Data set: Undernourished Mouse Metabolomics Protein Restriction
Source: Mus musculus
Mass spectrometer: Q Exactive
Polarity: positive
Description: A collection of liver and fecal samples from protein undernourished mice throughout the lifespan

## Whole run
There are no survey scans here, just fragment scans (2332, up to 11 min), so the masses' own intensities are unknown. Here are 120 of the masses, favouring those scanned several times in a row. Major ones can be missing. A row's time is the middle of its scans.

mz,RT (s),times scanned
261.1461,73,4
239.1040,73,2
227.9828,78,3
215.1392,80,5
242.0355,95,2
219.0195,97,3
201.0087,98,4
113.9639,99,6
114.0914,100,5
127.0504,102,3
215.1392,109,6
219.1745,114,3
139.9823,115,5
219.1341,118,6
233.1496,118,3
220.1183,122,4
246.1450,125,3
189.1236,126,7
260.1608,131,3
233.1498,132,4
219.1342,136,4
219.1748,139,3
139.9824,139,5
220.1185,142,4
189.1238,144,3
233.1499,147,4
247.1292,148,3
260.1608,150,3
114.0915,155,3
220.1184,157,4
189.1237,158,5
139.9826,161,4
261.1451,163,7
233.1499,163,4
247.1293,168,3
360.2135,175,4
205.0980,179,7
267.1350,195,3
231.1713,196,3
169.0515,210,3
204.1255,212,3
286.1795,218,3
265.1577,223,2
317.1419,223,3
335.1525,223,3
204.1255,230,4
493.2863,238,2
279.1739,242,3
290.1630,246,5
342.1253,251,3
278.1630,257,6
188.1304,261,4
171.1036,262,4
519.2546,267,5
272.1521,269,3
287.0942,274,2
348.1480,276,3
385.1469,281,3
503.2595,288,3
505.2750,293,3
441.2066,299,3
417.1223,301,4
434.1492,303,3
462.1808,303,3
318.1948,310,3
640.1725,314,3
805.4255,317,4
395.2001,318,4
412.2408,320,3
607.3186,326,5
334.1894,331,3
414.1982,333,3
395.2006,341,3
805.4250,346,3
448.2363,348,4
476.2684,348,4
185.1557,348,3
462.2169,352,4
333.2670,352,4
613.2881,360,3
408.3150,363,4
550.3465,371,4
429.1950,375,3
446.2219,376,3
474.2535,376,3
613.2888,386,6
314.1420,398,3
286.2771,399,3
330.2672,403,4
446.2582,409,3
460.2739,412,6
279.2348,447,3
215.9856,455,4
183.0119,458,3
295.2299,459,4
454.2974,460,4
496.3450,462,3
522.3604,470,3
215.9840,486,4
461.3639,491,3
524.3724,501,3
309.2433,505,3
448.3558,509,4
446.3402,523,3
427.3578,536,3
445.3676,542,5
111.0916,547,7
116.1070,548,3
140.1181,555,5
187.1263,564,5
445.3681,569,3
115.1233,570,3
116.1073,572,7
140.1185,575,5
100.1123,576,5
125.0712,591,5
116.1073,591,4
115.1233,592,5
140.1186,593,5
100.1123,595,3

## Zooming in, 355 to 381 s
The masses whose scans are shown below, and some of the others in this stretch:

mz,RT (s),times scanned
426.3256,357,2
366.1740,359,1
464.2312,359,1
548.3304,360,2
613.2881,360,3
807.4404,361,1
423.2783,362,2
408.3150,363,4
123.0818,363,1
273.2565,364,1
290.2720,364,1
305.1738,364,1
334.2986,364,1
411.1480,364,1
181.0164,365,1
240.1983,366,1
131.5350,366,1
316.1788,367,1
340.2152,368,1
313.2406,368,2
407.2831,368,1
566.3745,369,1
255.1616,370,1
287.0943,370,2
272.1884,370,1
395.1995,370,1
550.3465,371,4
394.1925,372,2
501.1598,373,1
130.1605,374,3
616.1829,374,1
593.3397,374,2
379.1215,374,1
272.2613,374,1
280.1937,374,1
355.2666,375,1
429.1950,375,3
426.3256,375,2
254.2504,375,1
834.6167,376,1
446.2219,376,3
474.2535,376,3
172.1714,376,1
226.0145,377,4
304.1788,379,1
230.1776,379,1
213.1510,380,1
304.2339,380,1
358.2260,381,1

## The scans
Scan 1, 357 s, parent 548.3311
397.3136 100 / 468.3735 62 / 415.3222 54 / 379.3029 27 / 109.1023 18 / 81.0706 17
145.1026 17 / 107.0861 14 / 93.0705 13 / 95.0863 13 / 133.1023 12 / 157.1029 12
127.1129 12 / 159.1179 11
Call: Composition C27H50NO8S+; not identified further. A better scan would help confirm this.
Assigned peaks: 81.0706: C6H9+ | 93.0705: C7H9+ | 95.0863: C7H11+ | 107.0861: C8H11+ | 109.1023: C8H13+ | 127.1129: C8H15O+ | 133.1023: C10H13+ | 145.1026: C11H13+ | 157.1029: C12H13+ | 159.1179: C12H15+ | 397.3136: C24H45O2S+ | 415.3222: C24H47O3S+ | 468.3735: C27H50NO5+

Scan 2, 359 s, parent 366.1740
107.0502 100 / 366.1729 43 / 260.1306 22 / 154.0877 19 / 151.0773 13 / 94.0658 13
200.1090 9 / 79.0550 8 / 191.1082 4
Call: Composition C22H24NO4+; not identified further.
Assigned peaks: 79.0550: C6H7+ | 94.0658: C6H8N+ | 107.0502: C7H7O+ | 151.0773: C9H11O2+ | 154.0877: C8H12NO2+ | 191.1082: C12H15O2+ | 200.1090: C13H14NO+ | 260.1306: C15H18NO3+ | 366.1729: C22H24NO4+ precursor

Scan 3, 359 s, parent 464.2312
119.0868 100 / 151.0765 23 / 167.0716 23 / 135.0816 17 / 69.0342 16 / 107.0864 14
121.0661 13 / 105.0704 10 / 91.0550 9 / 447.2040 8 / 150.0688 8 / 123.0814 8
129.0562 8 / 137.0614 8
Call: Likely formula C24H30O8 ([M+NH4]+, ion C24H34NO8+).
Structure candidates for C24H30O8 [M+NH4]+, most likely first: COc1ccc(C2OCC3OC(c4ccc(C)c(C)c4)OC(C(O)CO)C3O2)cc1OC, p=15% | COc1ccc(C2OC3COC(c4ccc(C)c(C)c4)OC3C(C(O)CO)O2)cc1OC, p=3% | other, p=82%
Assigned peaks: 69.0342: C4H5O+ | 91.0550: C7H7+ | 105.0704: C8H9+ | 107.0864: C8H11+ | 119.0868: C9H11+ | 121.0661: C8H9O+ | 123.0814: C8H11O+ | 129.0562: C6H9O3+ | 135.0816: C9H11O+ | 137.0614: C8H9O2+ | 151.0765: C9H11O2+ | 167.0716: C9H11O3+ | 447.2040: C24H31O8+

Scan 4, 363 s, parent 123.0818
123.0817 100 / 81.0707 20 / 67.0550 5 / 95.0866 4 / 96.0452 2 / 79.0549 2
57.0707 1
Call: Likely formula C8H10O ([M+H]+, ion C8H11O+). A better scan would help confirm this.
Structure candidates for C8H10O [M+H]+, most likely first: 1,2,3,5-tetrahydropentalen-2-ol, OC1CC2=CCC=C2C1, p=11% | 4-methylbicyclo[3.2.0]hept-3-en-6-one, CC1=CCC2CC(=O)C12, p=5% | tetracyclo[5.1.0.01,3.04,6]octan-5-ol, OC1C2C1C1CC13CC23, p=4% | other, p=80%
Assigned peaks: 57.0707: C4H9+ | 67.0550: C5H7+ | 79.0549: C6H7+ | 81.0707: C6H9+ | 95.0866: C7H11+ | 123.0817: C8H11O+ precursor

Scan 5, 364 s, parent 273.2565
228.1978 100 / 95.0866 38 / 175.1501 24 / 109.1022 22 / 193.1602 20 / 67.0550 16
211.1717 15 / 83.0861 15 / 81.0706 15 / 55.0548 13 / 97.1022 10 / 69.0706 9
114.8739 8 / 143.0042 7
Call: Ion formula probably C15H33N2O2+. A better scan would help confirm this.
Assigned peaks: 55.0548: C4H7+ | 67.0550: C5H7+ | 69.0706: C5H9+ | 81.0706: C6H9+ | 83.0861: C6H11+ | 95.0866: C7H11+ | 97.1022: C7H13+ | 109.1022: C8H13+ | 228.1978: C13H26NO2+

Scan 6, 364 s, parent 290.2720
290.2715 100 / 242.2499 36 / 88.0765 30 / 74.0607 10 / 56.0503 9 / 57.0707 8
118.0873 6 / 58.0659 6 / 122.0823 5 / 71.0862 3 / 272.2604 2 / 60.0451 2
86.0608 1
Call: Likely formula C16H35NO3 ([M+H]+, ion C16H36NO3+). Likely class: Organonitrogen compounds. A better scan would help confirm this.
Structure candidates for C16H35NO3 [M+H]+, most likely first: N,N-bis(2-hydroxyethyl)dodecan-1-amine oxide, CCCCCCCCCCCC[N+]([O-])(CCO)CCO, p=44% | other, p=56%
Assigned peaks: 56.0503: C3H6N+ | 57.0707: C4H9+ | 58.0659: C3H8N+ | 60.0451: C2H6NO+ | 71.0862: C5H11+ | 74.0607: C3H8NO+ | 86.0608: C4H8NO+ | 88.0765: C4H10NO+ | 118.0873: C5H12NO2+ | 122.0823: C4H12NO3+ | 242.2499: C15H32NO+ | 272.2604: C16H34NO2+ | 290.2715: C16H36NO3+ precursor

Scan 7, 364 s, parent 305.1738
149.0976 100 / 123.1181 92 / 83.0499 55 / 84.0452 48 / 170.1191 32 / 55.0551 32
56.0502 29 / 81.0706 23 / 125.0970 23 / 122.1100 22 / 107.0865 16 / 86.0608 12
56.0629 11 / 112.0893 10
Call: Low-mass fragments fit 123.1181 C9H15+, 107.0865 C8H11+, 86.0608 C4H8NO+, 84.0452 C4H6NO+, 81.0706 C6H9+, 56.0502 C3H6N+, 55.0551 C4H7+. Commonly read as 84.0452 (glutamate or glutamine fragment), though other structures fit. Ranked ion formulas (unconfirmed): C13H25N2O6+ 0.26. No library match.

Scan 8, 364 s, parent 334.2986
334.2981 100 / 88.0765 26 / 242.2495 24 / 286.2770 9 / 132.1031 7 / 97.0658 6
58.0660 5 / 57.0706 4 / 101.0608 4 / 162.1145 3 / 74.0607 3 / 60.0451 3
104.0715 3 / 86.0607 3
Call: Ion formula probably C18H40NO4+. A better scan would help confirm this.
Assigned peaks: 57.0706: C4H9+ | 58.0660: C3H8N+ | 60.0451: C2H6NO+ | 74.0607: C3H8NO+ | 86.0607: C4H8NO+ | 88.0765: C4H10NO+ | 97.0658: C6H9O+ | 101.0608: C5H9O2+ | 104.0715: C4H10NO2+ | 132.1031: C6H14NO2+ | 162.1145: C7H16NO3+ | 242.2495: C15H32NO+ | 286.2770: C17H36NO2+ | 334.2981: C18H40NO4+ precursor

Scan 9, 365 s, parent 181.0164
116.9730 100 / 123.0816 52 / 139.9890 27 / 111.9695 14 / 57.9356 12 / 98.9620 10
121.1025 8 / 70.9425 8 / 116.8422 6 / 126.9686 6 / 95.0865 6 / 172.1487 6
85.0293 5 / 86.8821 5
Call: Reads as inorganic or metal-containing ion.

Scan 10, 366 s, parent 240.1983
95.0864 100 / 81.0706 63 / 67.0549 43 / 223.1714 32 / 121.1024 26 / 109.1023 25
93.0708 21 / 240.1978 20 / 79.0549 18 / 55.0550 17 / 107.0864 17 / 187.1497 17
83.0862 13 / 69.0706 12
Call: Composition C14H26NO2+; not identified further. A better scan would help confirm this.
Assigned peaks: 55.0550: C4H7+ | 67.0549: C5H7+ | 69.0706: C5H9+ | 79.0549: C6H7+ | 81.0706: C6H9+ | 83.0862: C6H11+ | 93.0708: C7H9+ | 95.0864: C7H11+ | 107.0864: C8H11+ | 109.1023: C8H13+ | 121.1024: C9H13+ | 187.1497: C14H19+ | 223.1714: C14H23O2+ | 240.1978: C14H26NO2+ precursor

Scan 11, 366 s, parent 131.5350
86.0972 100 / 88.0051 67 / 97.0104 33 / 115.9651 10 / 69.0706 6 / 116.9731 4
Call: No confident formula. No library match.

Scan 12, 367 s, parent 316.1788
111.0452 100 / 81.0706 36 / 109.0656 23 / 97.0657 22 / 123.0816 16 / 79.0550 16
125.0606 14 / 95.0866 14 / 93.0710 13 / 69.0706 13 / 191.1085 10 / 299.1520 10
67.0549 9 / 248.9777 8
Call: Likely formula C15H22O6 ([M+NH4]+, ion C15H26NO6+). A better scan would help confirm this.
Assigned peaks: 67.0549: C5H7+ | 69.0706: C5H9+ | 79.0550: C6H7+ | 81.0706: C6H9+ | 93.0710: C7H9+ | 95.0866: C7H11+ | 97.0657: C6H9O+ | 109.0656: C7H9O+ | 111.0452: C6H7O2+ | 123.0816: C8H11O+ | 125.0606: C7H9O2+ | 191.1085: C12H15O2+ | 299.1520: C15H23O6+

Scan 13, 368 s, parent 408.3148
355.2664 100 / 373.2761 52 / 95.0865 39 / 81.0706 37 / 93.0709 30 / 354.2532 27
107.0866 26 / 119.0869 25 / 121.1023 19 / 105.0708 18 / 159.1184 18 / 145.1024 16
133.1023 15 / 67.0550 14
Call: Likely formula C24H38O4 ([M+NH4]+, ion C24H42NO4+). A better scan would help confirm this.
Structure candidates for C24H38O4 [M+NH4]+, most likely first: Apocholic acid, CC(CCC(=O)O)C1CCC2=C3CCC4CC(O)CCC4(C)C3CC(O)C21C, p=28% | 7alpha-hydroxy-3-oxo-5beta-cholan-24-oate, CC(CCC(=O)O)C1CCC2C3C(O)CC4CC(=O)CCC4(C)C3CCC12C, p=9% | other, p=63%
Assigned peaks: 67.0550: C5H7+ | 81.0706: C6H9+ | 93.0709: C7H9+ | 95.0865: C7H11+ | 105.0708: C8H9+ | 107.0866: C8H11+ | 119.0869: C9H11+ | 121.1023: C9H13+ | 133.1023: C10H13+ | 145.1024: C11H13+ | 159.1184: C12H15+ | 355.2664: C24H35O2+ | 373.2761: C24H37O3+

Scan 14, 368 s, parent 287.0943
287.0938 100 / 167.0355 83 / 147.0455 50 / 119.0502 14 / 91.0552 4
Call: Ion formula probably C16H15O5+. May be an in-source fragment.
Assigned peaks: 91.0552: C7H7+ | 119.0502: C8H7O+ | 147.0455: C9H7O2+ | 167.0355: C8H7O4+ | 287.0938: C16H15O5+ precursor

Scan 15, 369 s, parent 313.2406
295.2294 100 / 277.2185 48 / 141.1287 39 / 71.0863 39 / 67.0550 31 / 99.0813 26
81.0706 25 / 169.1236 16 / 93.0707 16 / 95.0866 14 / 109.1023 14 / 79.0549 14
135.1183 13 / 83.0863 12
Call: Composition C18H33O4+; not identified further. A better scan would help confirm this.
Structure candidates for C18H32O4 [M+H]+, most likely first: CCCCCC(=O)CCCC(=O)CCCCCCCC(=O)O (in silico), p=7% | other, p=93%
Assigned peaks: 67.0550: C5H7+ | 71.0863: C5H11+ | 79.0549: C6H7+ | 81.0706: C6H9+ | 83.0863: C6H11+ | 93.0707: C7H9+ | 95.0866: C7H11+ | 99.0813: C6H11O+ | 109.1023: C8H13+ | 135.1183: C10H15+ | 141.1287: C9H17O+ | 169.1236: C10H17O2+ | 277.2185: C18H29O2+ | 295.2294: C18H31O3+

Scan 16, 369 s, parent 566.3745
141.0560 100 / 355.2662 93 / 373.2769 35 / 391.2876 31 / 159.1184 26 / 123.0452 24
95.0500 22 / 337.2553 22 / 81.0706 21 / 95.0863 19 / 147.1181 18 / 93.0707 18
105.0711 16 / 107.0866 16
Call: Likely formula C31H48O8 ([M+NH4]+, ion C31H52NO8+). A better scan would help confirm this.
Assigned peaks: 81.0706: C6H9+ | 93.0707: C7H9+ | 95.0500: C6H7O+ | 95.0863: C7H11+ | 105.0711: C8H9+ | 107.0866: C8H11+ | 123.0452: C7H7O2+ | 141.0560: C7H9O3+ | 147.1181: C11H15+ | 159.1184: C12H15+ | 355.2662: C24H35O2+ | 373.2769: C24H37O3+ | 391.2876: C24H39O4+

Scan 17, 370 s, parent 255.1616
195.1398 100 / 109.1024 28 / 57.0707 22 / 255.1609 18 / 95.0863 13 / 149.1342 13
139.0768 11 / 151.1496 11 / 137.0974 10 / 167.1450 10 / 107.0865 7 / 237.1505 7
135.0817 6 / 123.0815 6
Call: Likely formula C14H22O4 ([M+H]+, ion C14H23O4+).
Assigned peaks: 57.0707: C4H9+ | 95.0863: C7H11+ | 107.0865: C8H11+ | 109.1024: C8H13+ | 123.0815: C8H11O+ | 135.0817: C9H11O+ | 137.0974: C9H13O+ | 139.0768: C8H11O2+ | 149.1342: C11H17+ | 151.1496: C11H19+ | 167.1450: C11H19O+ | 195.1398: C12H19O2+ | 237.1505: C14H21O3+ | 255.1609: C14H23O4+ precursor

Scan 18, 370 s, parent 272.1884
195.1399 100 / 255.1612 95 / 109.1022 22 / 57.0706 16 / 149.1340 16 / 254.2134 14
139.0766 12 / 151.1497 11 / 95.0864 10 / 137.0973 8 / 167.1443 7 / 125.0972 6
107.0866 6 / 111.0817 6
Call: Comes out with scan 17, and together they fit one molecule, C14H22O4, as [M+H]+ there and [M+NH4]+ here. So this ion is probably C14H26NO4+.
Assigned peaks: 57.0706: C4H9+ | 95.0864: C7H11+ | 107.0866: C8H11+ | 109.1022: C8H13+ | 111.0817: C7H11O+ | 125.0972: C8H13O+ | 137.0973: C9H13O+ | 139.0766: C8H11O2+ | 149.1340: C11H17+ | 151.1497: C11H19+ | 167.1443: C11H19O+ | 195.1399: C12H19O2+ | 255.1612: C14H23O4+

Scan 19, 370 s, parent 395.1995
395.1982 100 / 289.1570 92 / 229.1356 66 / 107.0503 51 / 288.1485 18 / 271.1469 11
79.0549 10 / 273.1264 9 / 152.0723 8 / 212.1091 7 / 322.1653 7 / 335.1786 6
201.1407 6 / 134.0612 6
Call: Likely formula C23H26N2O4 ([M+H]+, ion C23H27N2O4+).
Assigned peaks: 79.0549: C6H7+ | 107.0503: C7H7O+ | 134.0612: C8H8NO+ | 152.0723: C8H10NO2+ | 201.1407: C13H17N2+ | 212.1091: C14H14NO+ | 229.1356: C14H17N2O+ | 335.1786: C21H23N2O2+ | 395.1982: C23H27N2O4+ precursor

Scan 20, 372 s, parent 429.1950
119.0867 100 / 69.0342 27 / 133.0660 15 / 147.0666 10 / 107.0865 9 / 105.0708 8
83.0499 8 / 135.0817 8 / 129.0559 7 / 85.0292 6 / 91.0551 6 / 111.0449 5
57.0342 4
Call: Composition C24H29O7+; not identified further.
Assigned peaks: 57.0342: C3H5O+ | 69.0342: C4H5O+ | 83.0499: C5H7O+ | 85.0292: C4H5O2+ | 91.0551: C7H7+ | 105.0708: C8H9+ | 107.0865: C8H11+ | 111.0449: C6H7O2+ | 119.0867: C9H11+ | 129.0559: C6H9O3+ | 133.0660: C9H9O+ | 135.0817: C9H11O+ | 147.0666: C6H11O4+

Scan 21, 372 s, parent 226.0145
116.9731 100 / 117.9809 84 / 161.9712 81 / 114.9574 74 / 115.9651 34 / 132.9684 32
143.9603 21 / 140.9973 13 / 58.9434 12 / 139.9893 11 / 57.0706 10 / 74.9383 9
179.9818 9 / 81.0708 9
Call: Reads as inorganic or metal-containing ion.

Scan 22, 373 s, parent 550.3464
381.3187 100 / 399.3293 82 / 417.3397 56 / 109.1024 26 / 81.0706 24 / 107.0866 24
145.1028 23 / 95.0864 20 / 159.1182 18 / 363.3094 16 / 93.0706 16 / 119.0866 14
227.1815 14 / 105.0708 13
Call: 5b-Cyprinol sulfate, CC(CCCC(CO)COS(=O)(=O)O)C1CCC2C3C(O)CC4CC(O)CCC4(C)C3CC(O)C12C or a close isomer (C27H48O8S, [M+NH4]+).
Structure candidates for C27H48O8S [M+NH4]+, most likely first: 5b-Cyprinol sulfate, CC(CCCC(CO)COS(=O)(=O)O)C1CCC2C3C(O)CC4CC(O)CCC4(C)C3CC(O)C12C, p=36% | CC(CCCC(C)(O)COS(=O)(=O)O)C1CCC2C3C(O)CC4CC(O)CCC4(C)C3CC(O)C12C, p=8% | CC(COS(=O)(=O)O)C(O)CCC(C)C1CCC2C3C(O)CC4CC(O)CCC4(C)C3CC(O)C12C, p=4% | other, p=52%
Assigned peaks: 81.0706: C6H9+ | 93.0706: C7H9+ | 95.0864: C7H11+ | 105.0708: C8H9+ | 107.0866: C8H11+ | 109.1024: C8H13+ | 119.0866: C9H11+ | 145.1028: C11H13+ | 159.1182: C12H15+ | 381.3187: C24H45OS+ | 399.3293: C24H47O2S+ | 417.3397: C24H49O3S+

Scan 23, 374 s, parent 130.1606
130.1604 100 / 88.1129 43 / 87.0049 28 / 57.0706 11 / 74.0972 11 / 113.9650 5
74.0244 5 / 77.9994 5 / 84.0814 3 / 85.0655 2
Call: Composition C8H20N+; not identified further. Likely class: Organonitrogen compounds. A better scan would help confirm this.
Assigned peaks: 57.0706: C4H9+ | 74.0972: C4H12N+ | 88.1129: C5H14N+ | 130.1604: C8H20N+ precursor

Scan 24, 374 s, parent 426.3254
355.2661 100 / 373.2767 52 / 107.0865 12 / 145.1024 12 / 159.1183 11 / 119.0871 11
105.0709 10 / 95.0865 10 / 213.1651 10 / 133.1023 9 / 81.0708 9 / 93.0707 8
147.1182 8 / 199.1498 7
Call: Neutral formula C24H40O5 ([M+NH4]+); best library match cholic acid, SMILES CC(CCC(=O)O)C1CCC2C3C(O)CC4CC(O)CCC4(C)C3CC(O)C12C. Stereochemistry is not determined.
Assigned peaks: 81.0708: C6H9+ | 93.0707: C7H9+ | 95.0865: C7H11+ | 105.0709: C8H9+ | 107.0865: C8H11+ | 119.0871: C9H11+ | 133.1023: C10H13+ | 145.1024: C11H13+ | 147.1182: C11H15+ | 159.1183: C12H15+ | 199.1498: C15H19+ | 213.1651: C16H21+ | 355.2661: C24H35O2+ | 373.2767: C24H37O3+

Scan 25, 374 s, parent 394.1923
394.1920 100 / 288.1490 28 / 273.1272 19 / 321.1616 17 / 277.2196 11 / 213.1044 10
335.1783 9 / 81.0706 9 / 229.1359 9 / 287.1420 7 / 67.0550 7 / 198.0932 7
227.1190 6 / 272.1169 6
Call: Low-mass fragments fit 67.0550 C5H7+. Ranked ion formulas (unconfirmed): C26H24N3O+ 0.34. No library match.

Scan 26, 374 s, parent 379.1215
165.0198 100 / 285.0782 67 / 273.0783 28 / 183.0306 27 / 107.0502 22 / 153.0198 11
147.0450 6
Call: Likely formula C22H18O6 ([M+H]+, ion C22H19O6+). A better scan would help confirm this.
Structure candidates for C22H18O6 [M+H]+, most likely first: Phelligrin A, O=C1CC(c2ccc(O)cc2)Oc2cc(O)c(Cc3ccccc3O)c(O)c21, p=13% | O=C1CC(c2ccc(O)cc2)Oc2c(Cc3ccc(O)cc3)c(O)cc(O)c21, p=4% | O=C1CC(c2ccc(O)cc2)Oc2c(Cc3ccccc3O)c(O)cc(O)c21 (in silico), p=3% | other, p=80%
Assigned peaks: 107.0502: C7H7O+ | 147.0450: C9H7O2+ | 153.0198: C7H5O4+ | 165.0198: C8H5O4+ | 183.0306: C8H7O5+ | 273.0783: C15H13O5+ | 285.0782: C16H13O5+

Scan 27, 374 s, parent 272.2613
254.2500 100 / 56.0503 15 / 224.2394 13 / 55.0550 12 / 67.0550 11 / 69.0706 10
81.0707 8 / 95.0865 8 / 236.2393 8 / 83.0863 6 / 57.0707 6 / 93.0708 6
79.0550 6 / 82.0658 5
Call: Likely formula C16H33NO2 ([M+H]+, ion C16H34NO2+). A better scan would help confirm this.
Structure candidates for C16H33NO2 [M+H]+, most likely first: 3-dehydrohexadecasphinganine, CCCCCCCCCCCCCC(=O)C(N)CO, p=10% | CCCCCCCCCCC1CCC(O)C(CO)N1 (in silico), p=5% | 2-dodecyl-4-(hydroxymethyl)azetidin-3-ol, CCCCCCCCCCCCC1NC(CO)C1O, p=4% | other, p=81%
Assigned peaks: 55.0550: C4H7+ | 56.0503: C3H6N+ | 57.0707: C4H9+ | 67.0550: C5H7+ | 69.0706: C5H9+ | 79.0550: C6H7+ | 81.0707: C6H9+ | 82.0658: C5H8N+ | 83.0863: C6H11+ | 93.0708: C7H9+ | 95.0865: C7H11+ | 224.2394: C15H30N+ | 236.2393: C16H30N+ | 254.2500: C16H32NO+

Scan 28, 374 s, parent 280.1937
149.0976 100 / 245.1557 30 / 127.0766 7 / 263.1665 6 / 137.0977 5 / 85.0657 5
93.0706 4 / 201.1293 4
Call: Losses from the precursor: H2O + NH3 to 245.1557. Ranked ion formulas (unconfirmed): C16H26NO3+ 0.58. If C16H26NO3+: fragment formulas: 263.1665 C16H23O3+, 245.1557 C16H21O2+, 201.1293 C14H17O+, 149.0976 C10H13O+, 137.0977 C9H13O+, 127.0766 C7H11O2+, 93.0706 C7H9+, 85.0657 C5H9O+. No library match.

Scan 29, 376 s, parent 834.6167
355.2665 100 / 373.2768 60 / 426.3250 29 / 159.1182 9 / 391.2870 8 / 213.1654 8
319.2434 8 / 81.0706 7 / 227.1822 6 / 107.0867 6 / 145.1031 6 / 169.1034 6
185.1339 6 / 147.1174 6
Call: Appears at about the same time as scan 24, and together they fit one molecule, C24H40O5, as [M+NH4]+ there and [2M+NH4]+ here. From this scan alone: Tentatively Muricholic acid, CC(CCC(=O)O)C1CCC2C3C(O)C(O)C4CC(O)CCC4(C)C3CCC12C (C24H40O5, [2M+NH4]+). This ion alone may not settle the call.
Assigned peaks: 81.0706: C6H9+ | 107.0867: C8H11+ | 145.1031: C11H13+ | 147.1174: C11H15+ | 159.1182: C12H15+ | 169.1034: C13H13+ | 185.1339: C14H17+ | 213.1654: C16H21+ | 227.1822: C17H23+ | 319.2434: C24H31+ | 355.2665: C24H35O2+ | 373.2768: C24H37O3+ | 391.2870: C24H39O4+ | 426.3250: C24H44NO5+

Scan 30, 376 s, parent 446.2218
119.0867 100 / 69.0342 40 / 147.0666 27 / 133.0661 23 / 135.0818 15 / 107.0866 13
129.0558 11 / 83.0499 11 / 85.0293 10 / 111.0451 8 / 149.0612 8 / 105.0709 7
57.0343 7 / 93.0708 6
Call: Low-mass fragments fit 107.0866 C8H11+, 93.0708 C7H9+, 85.0293 C4H5O2+, 57.0343 C3H5O+. Ranked ion formulas (unconfirmed): C21H36NO7S+ 0.47; C17H36NO12+ 0.10. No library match.

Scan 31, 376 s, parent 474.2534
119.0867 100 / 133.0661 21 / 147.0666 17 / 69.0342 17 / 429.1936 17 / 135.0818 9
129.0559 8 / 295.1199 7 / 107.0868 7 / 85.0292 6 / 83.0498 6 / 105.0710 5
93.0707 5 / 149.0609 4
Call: Ion formula probably C26H36NO7+. A better scan would help confirm this.
Assigned peaks: 69.0342: C4H5O+ | 83.0498: C5H7O+ | 85.0292: C4H5O2+ | 93.0707: C7H9+ | 105.0710: C8H9+ | 107.0868: C8H11+ | 119.0867: C9H11+ | 129.0559: C6H9O3+ | 133.0661: C9H9O+ | 135.0818: C9H11O+ | 147.0666: C6H11O4+ | 149.0609: C9H9O2+ | 295.1199: C15H19O6+ | 429.1936: C24H29O7+

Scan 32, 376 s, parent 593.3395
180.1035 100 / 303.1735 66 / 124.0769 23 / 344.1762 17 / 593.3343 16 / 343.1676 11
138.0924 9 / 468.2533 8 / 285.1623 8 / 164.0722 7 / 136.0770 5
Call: Likely Urobilinogen, CCC1=C(C)C(Cc2[nH]c(Cc3[nH]c(CC4NC(=O)C(C)=C4CC)c(C)c3CCC(=O)O)c(CCC(=O)O)c2C)NC1=O (C33H44N4O6, [M+H]+). Likely class: Tetrapyrroles and derivatives.
Structure candidates for C33H44N4O6 [M+H]+, most likely first: Urobilinogen, CCC1=C(C)C(Cc2[nH]c(Cc3[nH]c(CC4NC(=O)C(C)=C4CC)c(C)c3CCC(=O)O)c(CCC(=O)O)c2C)NC1=O, p=70% | CCC1=C(C)C(Cc2[nH]c(Cc3[nH]c(CC4NC(=O)C(CC)=C4C)c(C)c3CCC(=O)O)c(CCC(=O)O)c2C)NC1=O, p=6% | other, p=24%
Assigned peaks: 124.0769: C7H10NO+ | 136.0770: C8H10NO+ | 138.0924: C8H12NO+ | 164.0722: C9H10NO2+ | 180.1035: C10H14NO2+ | 344.1762: C22H22N3O+ | 593.3343: C33H45N4O6+ precursor

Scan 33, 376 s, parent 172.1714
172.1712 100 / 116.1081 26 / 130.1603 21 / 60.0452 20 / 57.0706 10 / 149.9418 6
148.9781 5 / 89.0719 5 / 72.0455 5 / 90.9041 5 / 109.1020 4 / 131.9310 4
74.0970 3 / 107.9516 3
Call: Likely formula C10H21NO ([M+H]+, ion C10H22NO+). Likely class: Carboxylic acids and derivatives.
Structure candidates for C10H21NO [M+H]+, most likely first: N,N-Dibutylacetamide, CCCCN(CCCC)C(C)=O, p=50% | other, p=50%
Assigned peaks: 57.0706: C4H9+ | 60.0452: C2H6NO+ | 72.0455: C3H6NO+ | 74.0970: C4H12N+ | 109.1020: C8H13+ | 116.1081: C6H14NO+ | 130.1603: C8H20N+ | 172.1712: C10H22NO+ precursor

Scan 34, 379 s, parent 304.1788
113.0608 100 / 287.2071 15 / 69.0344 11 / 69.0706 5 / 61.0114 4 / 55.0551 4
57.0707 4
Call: Tentatively C=C(C)C(=O)OCCOCCOCCOC(=O)C(=C)C (C14H22O6, [M+NH4]+).
Structure candidates for C14H22O6 [M+NH4]+, most likely first: C=C(C)C(=O)OCCOCCOCCOC(=O)C(=C)C, p=54% | other, p=46%
Assigned peaks: 55.0551: C4H7+ | 57.0707: C4H9+ | 69.0344: C4H5O+ | 69.0706: C5H9+ | 113.0608: C6H9O2+

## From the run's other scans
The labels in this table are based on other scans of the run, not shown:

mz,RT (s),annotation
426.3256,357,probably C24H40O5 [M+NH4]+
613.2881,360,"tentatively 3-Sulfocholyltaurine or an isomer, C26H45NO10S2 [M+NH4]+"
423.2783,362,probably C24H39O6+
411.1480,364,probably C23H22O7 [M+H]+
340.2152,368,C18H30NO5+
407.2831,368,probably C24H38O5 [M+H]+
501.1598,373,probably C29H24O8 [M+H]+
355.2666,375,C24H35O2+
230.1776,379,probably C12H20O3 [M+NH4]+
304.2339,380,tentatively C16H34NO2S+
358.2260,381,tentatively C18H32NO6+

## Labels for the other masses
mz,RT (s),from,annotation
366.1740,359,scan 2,C22H24NO4+
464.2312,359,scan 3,probably C24H30O8 [M+NH4]+
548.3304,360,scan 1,probably C27H50NO8S+
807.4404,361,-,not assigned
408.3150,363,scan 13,probably C24H38O4 [M+NH4]+
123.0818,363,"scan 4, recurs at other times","probably C8H10O [M+H]+ (perhaps background, or a peak's tail)"
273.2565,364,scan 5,tentatively C15H33N2O2+
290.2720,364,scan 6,probably C16H35NO3 [M+H]+
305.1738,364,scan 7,not assigned
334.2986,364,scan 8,tentatively C18H40NO4+
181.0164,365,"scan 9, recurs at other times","probably an inorganic or metal-containing ion (perhaps background, or a peak's tail)"
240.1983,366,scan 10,probably C14H26NO2+
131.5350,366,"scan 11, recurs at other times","not assigned (perhaps background, or a peak's tail)"
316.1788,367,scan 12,probably C15H22O6 [M+NH4]+
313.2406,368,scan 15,probably C18H33O4+
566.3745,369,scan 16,probably C31H48O8 [M+NH4]+
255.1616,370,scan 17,probably C14H22O4 [M+H]+
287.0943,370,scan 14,tentatively C16H15O5+
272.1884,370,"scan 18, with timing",probably [M+NH4]+ of the molecule that gives 255.1616 (C14H22O4)
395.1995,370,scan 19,probably C23H26N2O4 [M+H]+
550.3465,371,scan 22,"5b-Cyprinol sulfate or an isomer, C27H48O8S [M+NH4]+"
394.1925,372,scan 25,not assigned
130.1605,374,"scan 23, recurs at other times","probably C8H20N+ (perhaps background, or a peak's tail)"
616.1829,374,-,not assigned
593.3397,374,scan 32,"likely Urobilinogen, C33H44N4O6 [M+H]+"
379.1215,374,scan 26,probably C22H18O6 [M+H]+
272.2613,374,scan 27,probably C16H33NO2 [M+H]+
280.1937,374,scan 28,not assigned
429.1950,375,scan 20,C24H29O7+
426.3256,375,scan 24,"putatively cholic acid, C24H40O5 [M+NH4]+"
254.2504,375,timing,probably [M+H-H2O]+ of the molecule that gives 272.2613 (C16H33NO2)
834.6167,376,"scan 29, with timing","tentatively Muricholic acid, C24H40O5 [2M+NH4]+, though it may just be [2M+NH4]+ of the molecule that gives 426.3256 (putatively cholic acid)"
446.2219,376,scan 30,not assigned
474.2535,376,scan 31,tentatively C26H36NO7+
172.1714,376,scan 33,probably C10H21NO [M+H]+
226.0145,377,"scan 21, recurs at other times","probably an inorganic or metal-containing ion (perhaps background, or a peak's tail)"
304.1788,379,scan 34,"tentatively C=C(C)C(=O)OCCOCCOCCOC(=O)C(=C)C, C14H22O6 [M+NH4]+, usually a lab contaminant"
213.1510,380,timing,probably [M+H]+ of the molecule that gives 230.1776 (C12H20O3)

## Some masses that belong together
- At 370 s, 2 masses probably come from one molecule, C14H22O4: 255.1616 [M+H]+ and 272.1884 [M+NH4]+.
- At 374 s, 2 masses probably come from one molecule, C16H33NO2: 272.2613 [M+H]+ and 254.2504 [M+H-H2O]+.
- At 379 s, 2 masses probably come from one molecule, C12H20O3: 230.1776 [M+NH4]+ and 213.1510 [M+H]+.